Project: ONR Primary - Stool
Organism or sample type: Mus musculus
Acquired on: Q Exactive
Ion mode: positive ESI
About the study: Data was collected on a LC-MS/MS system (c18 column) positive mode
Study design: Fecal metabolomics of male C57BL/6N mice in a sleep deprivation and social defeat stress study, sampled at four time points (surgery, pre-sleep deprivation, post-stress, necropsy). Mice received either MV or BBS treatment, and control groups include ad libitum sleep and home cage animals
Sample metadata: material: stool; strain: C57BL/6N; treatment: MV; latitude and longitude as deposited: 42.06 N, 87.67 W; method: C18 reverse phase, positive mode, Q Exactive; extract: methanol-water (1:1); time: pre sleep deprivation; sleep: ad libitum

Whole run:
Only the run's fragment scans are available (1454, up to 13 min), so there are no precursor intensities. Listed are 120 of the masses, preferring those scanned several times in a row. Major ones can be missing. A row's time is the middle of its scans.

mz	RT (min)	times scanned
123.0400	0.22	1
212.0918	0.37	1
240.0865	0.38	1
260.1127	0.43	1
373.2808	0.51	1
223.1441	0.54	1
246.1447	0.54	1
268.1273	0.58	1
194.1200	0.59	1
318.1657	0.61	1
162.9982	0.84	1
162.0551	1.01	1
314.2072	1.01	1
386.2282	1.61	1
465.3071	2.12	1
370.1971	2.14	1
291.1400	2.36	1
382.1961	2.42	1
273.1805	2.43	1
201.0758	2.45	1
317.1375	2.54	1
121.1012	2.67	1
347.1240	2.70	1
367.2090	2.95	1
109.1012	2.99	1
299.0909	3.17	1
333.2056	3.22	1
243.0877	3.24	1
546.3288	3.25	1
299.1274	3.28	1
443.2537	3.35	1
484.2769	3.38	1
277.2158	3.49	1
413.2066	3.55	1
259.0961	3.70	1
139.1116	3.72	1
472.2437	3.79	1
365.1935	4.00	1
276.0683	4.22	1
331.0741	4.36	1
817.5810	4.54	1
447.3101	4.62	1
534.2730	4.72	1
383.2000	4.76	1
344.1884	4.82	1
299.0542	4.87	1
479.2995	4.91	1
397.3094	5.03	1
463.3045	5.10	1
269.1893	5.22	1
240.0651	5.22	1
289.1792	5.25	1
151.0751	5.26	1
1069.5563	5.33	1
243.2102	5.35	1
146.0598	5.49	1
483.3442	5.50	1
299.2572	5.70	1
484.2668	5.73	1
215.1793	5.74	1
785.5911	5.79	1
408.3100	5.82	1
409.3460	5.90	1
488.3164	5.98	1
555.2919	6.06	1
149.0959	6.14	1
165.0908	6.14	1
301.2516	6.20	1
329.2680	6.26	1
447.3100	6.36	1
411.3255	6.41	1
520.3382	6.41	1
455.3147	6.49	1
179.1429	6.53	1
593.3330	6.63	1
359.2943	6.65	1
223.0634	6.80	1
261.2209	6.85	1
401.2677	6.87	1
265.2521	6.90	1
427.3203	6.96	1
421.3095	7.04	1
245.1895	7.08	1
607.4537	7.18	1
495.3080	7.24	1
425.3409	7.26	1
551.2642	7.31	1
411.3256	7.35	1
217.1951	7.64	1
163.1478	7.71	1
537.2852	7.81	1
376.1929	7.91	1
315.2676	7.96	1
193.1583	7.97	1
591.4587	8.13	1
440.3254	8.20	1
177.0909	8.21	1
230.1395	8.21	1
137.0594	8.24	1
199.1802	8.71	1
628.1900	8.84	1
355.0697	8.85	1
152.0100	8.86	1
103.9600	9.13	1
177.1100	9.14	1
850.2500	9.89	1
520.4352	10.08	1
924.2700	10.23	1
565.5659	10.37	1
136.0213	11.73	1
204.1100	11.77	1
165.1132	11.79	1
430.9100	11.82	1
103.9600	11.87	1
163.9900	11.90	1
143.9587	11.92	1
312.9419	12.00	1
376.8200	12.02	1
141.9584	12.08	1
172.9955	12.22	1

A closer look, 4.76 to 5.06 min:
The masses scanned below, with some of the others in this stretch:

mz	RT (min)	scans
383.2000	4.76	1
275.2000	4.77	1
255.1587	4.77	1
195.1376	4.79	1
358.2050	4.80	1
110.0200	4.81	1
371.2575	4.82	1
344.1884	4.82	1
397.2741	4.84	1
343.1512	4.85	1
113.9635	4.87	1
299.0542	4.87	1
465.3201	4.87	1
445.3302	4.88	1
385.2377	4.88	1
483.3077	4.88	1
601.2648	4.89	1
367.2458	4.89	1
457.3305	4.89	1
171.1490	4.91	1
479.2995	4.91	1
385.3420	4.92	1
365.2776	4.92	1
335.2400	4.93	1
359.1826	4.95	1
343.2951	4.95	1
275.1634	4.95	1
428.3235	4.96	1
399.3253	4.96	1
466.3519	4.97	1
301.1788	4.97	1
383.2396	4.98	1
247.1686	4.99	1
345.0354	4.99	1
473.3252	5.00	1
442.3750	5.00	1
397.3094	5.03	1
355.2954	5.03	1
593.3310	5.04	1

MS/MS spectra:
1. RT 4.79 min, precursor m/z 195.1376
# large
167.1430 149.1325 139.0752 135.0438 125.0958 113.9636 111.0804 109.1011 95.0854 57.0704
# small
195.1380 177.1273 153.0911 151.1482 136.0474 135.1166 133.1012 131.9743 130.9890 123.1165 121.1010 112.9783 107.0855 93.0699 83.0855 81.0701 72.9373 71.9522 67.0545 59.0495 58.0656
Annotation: Ion C12H19O2+, likely [M+H]+ of C12H18O2; structure open. Confidence 0.73.
Fragment ions:
- 57.0704: C4H9+
- 59.0495: C3H7O+
- 67.0545: C5H7+
- 81.0701: C6H9+
- 83.0855: C6H11+
- 93.0699: C7H9+
- 95.0854: C7H11+
- 107.0855: C8H11+ (loss of C4H8O2)
- 109.1011: C8H13+ (loss of C4H6O2)
- 111.0804: C7H11O+ (loss of C5H8O)
- 121.1010: C9H13+ (loss of C3H6O2)
- 123.1165: C9H15+ (loss of C3H4O2)
- 125.0958: C8H13O+ (loss of C4H6O)
- 133.1012: C10H13+ (loss of C2H6O2)
- 135.1166: C10H15+ (loss of C2H4O2)
- 139.0752: C8H11O2+ (loss of C4H8)
- 149.1325: C11H17+ (loss of CH2O2)
- 151.1482: C11H19+ (loss of CO2)
- 153.0911: C9H13O2+ (loss of C3H6)
- 167.1430: C11H19O+ (loss of CO)
- 177.1273: C12H17O+ (loss of H2O)
- 195.1380: precursor

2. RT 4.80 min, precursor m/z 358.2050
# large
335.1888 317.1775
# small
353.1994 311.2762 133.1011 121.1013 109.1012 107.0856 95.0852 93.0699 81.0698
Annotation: Low-mass fragments fit 121.1013 C9H13+, 107.0856 C8H11+, 95.0852 C7H11+, 81.0698 C6H9+.

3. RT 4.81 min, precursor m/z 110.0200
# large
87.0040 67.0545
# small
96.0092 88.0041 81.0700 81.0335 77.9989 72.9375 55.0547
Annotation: No annotation.

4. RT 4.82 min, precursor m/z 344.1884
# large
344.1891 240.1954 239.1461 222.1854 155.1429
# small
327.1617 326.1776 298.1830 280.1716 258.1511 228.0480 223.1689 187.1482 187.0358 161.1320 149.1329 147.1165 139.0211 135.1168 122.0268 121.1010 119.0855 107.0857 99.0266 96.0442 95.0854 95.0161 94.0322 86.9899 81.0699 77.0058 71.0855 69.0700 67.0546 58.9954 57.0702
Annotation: Ion C17H30NO4S+, likely [M+H]+ of C17H29NO4S; structure open. Confidence 0.74.
Fragment ions:
- 57.0702: C4H9+
- 58.9954: C2H3S+
- 67.0546: C5H7+
- 69.0700: C5H9+
- 71.0855: C5H11+
- 77.0058: C2H5OS+
- 81.0699: C6H9+
- 86.9899: C3H3OS+
- 94.0322: C2H8NOS+
- 95.0161: C2H7O2S+
- 95.0854: C7H11+
- 96.0442: C5H6NO+
- 99.0266: C5H7S+
- 107.0857: C8H11+
- 119.0855: C9H11+
- 121.1010: C9H13+
- 122.0268: C3H8NO2S+
- 135.1168: C10H15+
- 139.0211: C7H7OS+
- 147.1165: C11H15+
- 149.1329: C11H17+
- 155.1429: C10H19O+
- 161.1320: C12H17+
- 187.1482: C14H19+
- 222.1854: C14H24NO+
- 223.1689: C14H23O2+
- 239.1461: C14H23OS+
- 240.1954: C14H26NO2+
- 258.1511: C13H24NO2S+ (loss of C4H6O2)
- 298.1830: C16H28NO2S+ (loss of CH2O2)
- 326.1776: C17H28NO3S+ (loss of H2O)
- 327.1617: C17H27O4S+ (loss of NH3)
- 344.1891: precursor

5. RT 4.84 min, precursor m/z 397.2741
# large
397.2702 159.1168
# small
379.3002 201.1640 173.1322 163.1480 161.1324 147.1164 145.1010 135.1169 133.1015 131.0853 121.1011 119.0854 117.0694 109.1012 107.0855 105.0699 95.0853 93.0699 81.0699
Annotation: Best ion formula, uncertain: C26H37O3+. Confidence 0.58.
Fragment ions:
- 81.0699: C6H9+
- 93.0699: C7H9+
- 95.0853: C7H11+
- 105.0699: C8H9+
- 107.0855: C8H11+
- 109.1012: C8H13+
- 117.0694: C9H9+
- 119.0854: C9H11+
- 121.1011: C9H13+
- 131.0853: C10H11+
- 133.1015: C10H13+
- 135.1169: C10H15+
- 145.1010: C11H13+
- 147.1164: C11H15+
- 159.1168: C12H15+
- 161.1324: C12H17+
- 163.1480: C12H19+
- 173.1322: C13H17+
- 201.1640: C15H21+
- 397.2702: precursor

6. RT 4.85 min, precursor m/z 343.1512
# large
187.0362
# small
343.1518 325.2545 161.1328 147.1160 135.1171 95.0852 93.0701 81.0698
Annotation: Ion C18H24NaO5+, likely [M+Na]+ of C18H24O5; structure open. Confidence 0.89.
Fragment ions:
- 81.0698: C6H9+
- 93.0701: C7H9+
- 95.0852: C7H11+
- 135.1171: C10H15+
- 147.1160: C11H15+
- 161.1328: C12H17+
- 187.0362: C9H8NaO3+
- 343.1518: precursor

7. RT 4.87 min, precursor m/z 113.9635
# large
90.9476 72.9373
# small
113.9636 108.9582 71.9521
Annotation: Probably not a sample metabolite as such: iron adduct ion, FeC2H4NO+. Confidence 0.97.

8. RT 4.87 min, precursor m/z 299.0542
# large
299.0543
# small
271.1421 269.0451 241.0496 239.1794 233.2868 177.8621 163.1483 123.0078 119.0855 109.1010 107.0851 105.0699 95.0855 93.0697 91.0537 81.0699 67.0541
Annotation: Best ion formula, uncertain: C16H11O6+.

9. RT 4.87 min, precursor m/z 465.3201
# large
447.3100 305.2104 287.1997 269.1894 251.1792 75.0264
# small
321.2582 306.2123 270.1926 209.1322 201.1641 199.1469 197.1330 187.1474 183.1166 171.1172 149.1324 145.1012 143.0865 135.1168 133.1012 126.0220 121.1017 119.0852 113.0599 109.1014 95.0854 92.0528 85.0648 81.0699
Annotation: Ion C27H45O6+, likely [M+H]+ of C27H44O6; structure open. Confidence 0.89. Class: Steroids and steroid derivatives.
Fragment ions:
- 81.0699: C6H9+
- 85.0648: C5H9O+
- 95.0854: C7H11+
- 109.1014: C8H13+
- 113.0599: C6H9O2+
- 119.0852: C9H11+
- 121.1017: C9H13+
- 133.1012: C10H13+
- 135.1168: C10H15+
- 145.1012: C11H13+
- 149.1324: C11H17+
- 171.1172: C13H15+
- 183.1166: C14H15+
- 187.1474: C14H19+
- 197.1330: C15H17+
- 201.1641: C15H21+
- 209.1322: C16H17+
- 251.1792: C19H23+
- 287.1997: C19H27O2+
- 305.2104: C19H29O3+
- 321.2582: C24H33+
- 447.3100: C27H43O5+ (loss of H2O)

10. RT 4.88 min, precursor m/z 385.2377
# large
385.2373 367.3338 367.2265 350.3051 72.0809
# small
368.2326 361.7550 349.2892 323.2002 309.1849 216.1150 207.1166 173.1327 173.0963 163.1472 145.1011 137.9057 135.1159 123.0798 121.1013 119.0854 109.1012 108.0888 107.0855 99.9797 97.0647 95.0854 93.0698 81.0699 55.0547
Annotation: Composition C24H33O4+; not identified further. A better scan would help confirm this.

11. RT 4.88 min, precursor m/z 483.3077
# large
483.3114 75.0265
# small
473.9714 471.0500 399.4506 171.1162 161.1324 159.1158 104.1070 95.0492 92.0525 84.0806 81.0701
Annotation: Best ion formula, uncertain: C30H43O5+. A better scan would help confirm this. Much of the strong signal is not assigned to this ion.

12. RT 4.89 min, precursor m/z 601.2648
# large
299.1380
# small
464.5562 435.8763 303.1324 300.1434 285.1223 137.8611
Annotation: Ion C33H37N4O7+, likely [M+H]+ of C33H36N4O7; structure open. Confidence 0.92. Class: Tetrapyrroles and derivatives.
Fragment ions:
- 285.1223: C16H17N2O3+
- 299.1380: C17H19N2O3+

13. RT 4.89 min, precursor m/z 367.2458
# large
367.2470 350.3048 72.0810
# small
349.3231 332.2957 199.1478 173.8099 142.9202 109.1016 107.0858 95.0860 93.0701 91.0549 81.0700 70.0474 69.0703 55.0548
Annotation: Best ion formula, uncertain: C19H36NaO5+. A better scan would help confirm this.

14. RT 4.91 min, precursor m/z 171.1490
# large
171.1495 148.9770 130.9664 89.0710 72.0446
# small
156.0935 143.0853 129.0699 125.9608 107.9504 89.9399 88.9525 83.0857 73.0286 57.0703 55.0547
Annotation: [M+H]+ of C9H18N2O; best candidate, uncertain: 3-Cyclohexyl-1,1-dimethylurea, CN(C)C(=O)NC1CCCCC1.

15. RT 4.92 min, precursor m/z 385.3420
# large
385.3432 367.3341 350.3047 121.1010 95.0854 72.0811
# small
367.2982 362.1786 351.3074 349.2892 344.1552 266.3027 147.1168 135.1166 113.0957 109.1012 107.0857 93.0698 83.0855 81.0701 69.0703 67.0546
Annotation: Ion C22H45N2O3+, likely [M+H]+ of C22H44N2O3; structure open. Confidence 0.76.
Fragment ions:
- 67.0546: C5H7+
- 69.0703: C5H9+
- 72.0811: C4H10N+
- 81.0701: C6H9+
- 83.0855: C6H11+
- 93.0698: C7H9+
- 95.0854: C7H11+
- 107.0857: C8H11+
- 109.1012: C8H13+
- 113.0957: C7H13O+
- 121.1010: C9H13+
- 135.1166: C10H15+
- 147.1168: C11H15+
- 350.3047: C22H40NO2+ (loss of H2O + NH3)
- 385.3432: precursor

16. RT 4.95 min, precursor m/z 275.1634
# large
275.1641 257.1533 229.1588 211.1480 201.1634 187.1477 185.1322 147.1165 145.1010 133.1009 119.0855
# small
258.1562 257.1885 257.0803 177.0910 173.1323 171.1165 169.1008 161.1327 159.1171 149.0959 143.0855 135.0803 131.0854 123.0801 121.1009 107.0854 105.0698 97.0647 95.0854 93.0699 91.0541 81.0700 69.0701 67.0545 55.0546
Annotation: Composition C17H23O3+; not identified further. Confidence 0.99.
Fragment ions:
- 55.0546: C4H7+
- 67.0545: C5H7+
- 69.0701: C5H9+
- 81.0700: C6H9+
- 91.0541: C7H7+
- 93.0699: C7H9+
- 95.0854: C7H11+
- 97.0647: C6H9O+
- 105.0698: C8H9+
- 107.0854: C8H11+
- 119.0855: C9H11+
- 121.1009: C9H13+
- 123.0801: C8H11O+
- 131.0854: C10H11+
- 133.1009: C10H13+
- 135.0803: C9H11O+
- 143.0855: C11H11+
- 145.1010: C11H13+
- 147.1165: C11H15+
- 149.0959: C10H13O+
- 159.1171: C12H15+
- 161.1327: C12H17+
- 169.1008: C13H13+
- 171.1165: C13H15+
- 173.1323: C13H17+
- 177.0910: C11H13O2+ (loss of C6H10O)
- 185.1322: C14H17+ (loss of C3H6O3)
- 187.1477: C14H19+ (loss of C3H4O3)
- 201.1634: C15H21+ (loss of C2H2O3)
- 211.1480: C16H19+ (loss of CH2O2 + H2O)
- 229.1588: C16H21O+ (loss of CH2O2)
- 257.1533: C17H21O2+ (loss of H2O)
- 275.1641: precursor

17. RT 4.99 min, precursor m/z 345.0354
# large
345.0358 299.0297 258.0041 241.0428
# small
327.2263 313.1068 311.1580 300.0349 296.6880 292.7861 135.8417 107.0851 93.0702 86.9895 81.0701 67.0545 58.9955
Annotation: Ion C16H13N2O3S2+, likely [M+H]+ of C16H12N2O3S2; structure open. Confidence 0.96.
Possible structures for C16H12N2O3S2 [M+H]+ (probability):
- O=C(O)C1CSC(C2=NC3=CC(C=c4cc(O)ccc4=C3)S2)=N1, p=0.12
- COc1ccc2c(ccc3nc(C4=NC(C(=O)O)CS4)sc32)c1 (in silico), p=0.10
- O=C(O)C1CSC(c2cc(O)c3c(c2)Sc2ccccc2N3)=N1 (in silico), p=0.03
- none of these, p=0.75
Fragment ions:
- 58.9955: C2H3S+
- 67.0545: C5H7+
- 86.9895: C3H3OS+
- 241.0428: C13H9N2OS+
- 258.0041: C13H8NOS2+ (loss of C3H5NO2)
- 299.0297: C15H11N2OS2+ (loss of CH2O2)
- 345.0358: precursor

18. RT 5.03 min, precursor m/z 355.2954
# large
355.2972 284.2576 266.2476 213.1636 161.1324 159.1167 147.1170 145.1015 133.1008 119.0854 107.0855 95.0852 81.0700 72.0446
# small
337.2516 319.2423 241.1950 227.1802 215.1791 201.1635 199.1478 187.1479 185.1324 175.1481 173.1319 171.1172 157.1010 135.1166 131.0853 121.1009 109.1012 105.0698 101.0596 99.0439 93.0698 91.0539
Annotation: Ranked ion formulas (unconfirmed): C20H39N2O3+, score 0.80. The first would be C20H38N2O3 as [M+H]+. Assuming C20H39N2O3+: fragment formulas: 284.2576 C17H34NO2+, 266.2476 C17H32NO+, 241.1950 C18H25+, 227.1802 C17H23+, 187.1479 C14H19+, 185.1324 C14H17+, 175.1481 C13H19+, 173.1319 C13H17+, 171.1172 C13H15+, 161.1324 C12H17+, 159.1167 C12H15+, 157.1010 C12H13+, 147.1170 C11H15+, 145.1015 C11H13+, 135.1166 C10H15+, 133.1008 C10H13+, 131.0853 C10H11+, 121.1009 C9H13+, 119.0854 C9H11+, 109.1012 C8H13+, 107.0855 C8H11+, 105.0698 C8H9+, 101.0596 C5H9O2+, 99.0439 C5H7O2+, 95.0852 C7H11+, 93.0698 C7H9+, 91.0539 C7H7+, 81.0700 C6H9+, 72.0446 C3H6NO+.

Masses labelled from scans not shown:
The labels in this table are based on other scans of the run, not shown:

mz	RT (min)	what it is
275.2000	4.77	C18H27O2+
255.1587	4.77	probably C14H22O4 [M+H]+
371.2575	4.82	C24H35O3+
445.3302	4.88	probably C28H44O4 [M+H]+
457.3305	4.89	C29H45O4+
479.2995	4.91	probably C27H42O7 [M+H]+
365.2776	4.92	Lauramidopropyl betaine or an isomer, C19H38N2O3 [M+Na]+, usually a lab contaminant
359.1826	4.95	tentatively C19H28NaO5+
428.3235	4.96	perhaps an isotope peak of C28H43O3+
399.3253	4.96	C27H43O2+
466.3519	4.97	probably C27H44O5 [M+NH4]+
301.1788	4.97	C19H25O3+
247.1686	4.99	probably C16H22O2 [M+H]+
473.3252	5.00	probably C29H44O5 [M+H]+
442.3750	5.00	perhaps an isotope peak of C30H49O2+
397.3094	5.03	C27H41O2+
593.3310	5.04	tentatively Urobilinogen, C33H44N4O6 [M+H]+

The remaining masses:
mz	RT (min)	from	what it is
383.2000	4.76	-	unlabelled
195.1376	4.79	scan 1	probably C12H18O2 [M+H]+
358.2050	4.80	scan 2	unlabelled
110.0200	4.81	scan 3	unlabelled
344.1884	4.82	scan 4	probably C17H29NO4S [M+H]+
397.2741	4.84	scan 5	tentatively C26H37O3+
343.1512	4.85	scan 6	probably C18H24O5 [M+Na]+
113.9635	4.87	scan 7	probably an iron adduct ion
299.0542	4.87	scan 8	tentatively C16H11O6+
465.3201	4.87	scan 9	probably C27H44O6 [M+H]+
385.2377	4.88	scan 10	probably C24H33O4+
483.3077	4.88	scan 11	tentatively C30H43O5+ (the spectrum may be mixed)
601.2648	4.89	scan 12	probably C33H36N4O7 [M+H]+
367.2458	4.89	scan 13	tentatively C19H36NaO5+
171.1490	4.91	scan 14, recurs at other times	tentatively 3-Cyclohexyl-1,1-dimethylurea, C9H18N2O [M+H]+ (perhaps background, or a peak's tail)
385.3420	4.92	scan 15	probably C22H44N2O3 [M+H]+
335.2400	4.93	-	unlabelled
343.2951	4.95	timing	probably [M+H]+ of the molecule that gives 365.2776 (Lauramidopropyl betaine or an isomer), usually a lab contaminant
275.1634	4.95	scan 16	C17H23O3+
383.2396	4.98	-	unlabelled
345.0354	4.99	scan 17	probably C16H12N2O3S2 [M+H]+
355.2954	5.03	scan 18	unlabelled

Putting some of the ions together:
- At 4.92 min, 2 masses probably come from one molecule, Lauramidopropyl betaine or an isomer (C19H38N2O3), usually a lab contaminant: 365.2776 [M+Na]+ and 343.2951 [M+H]+.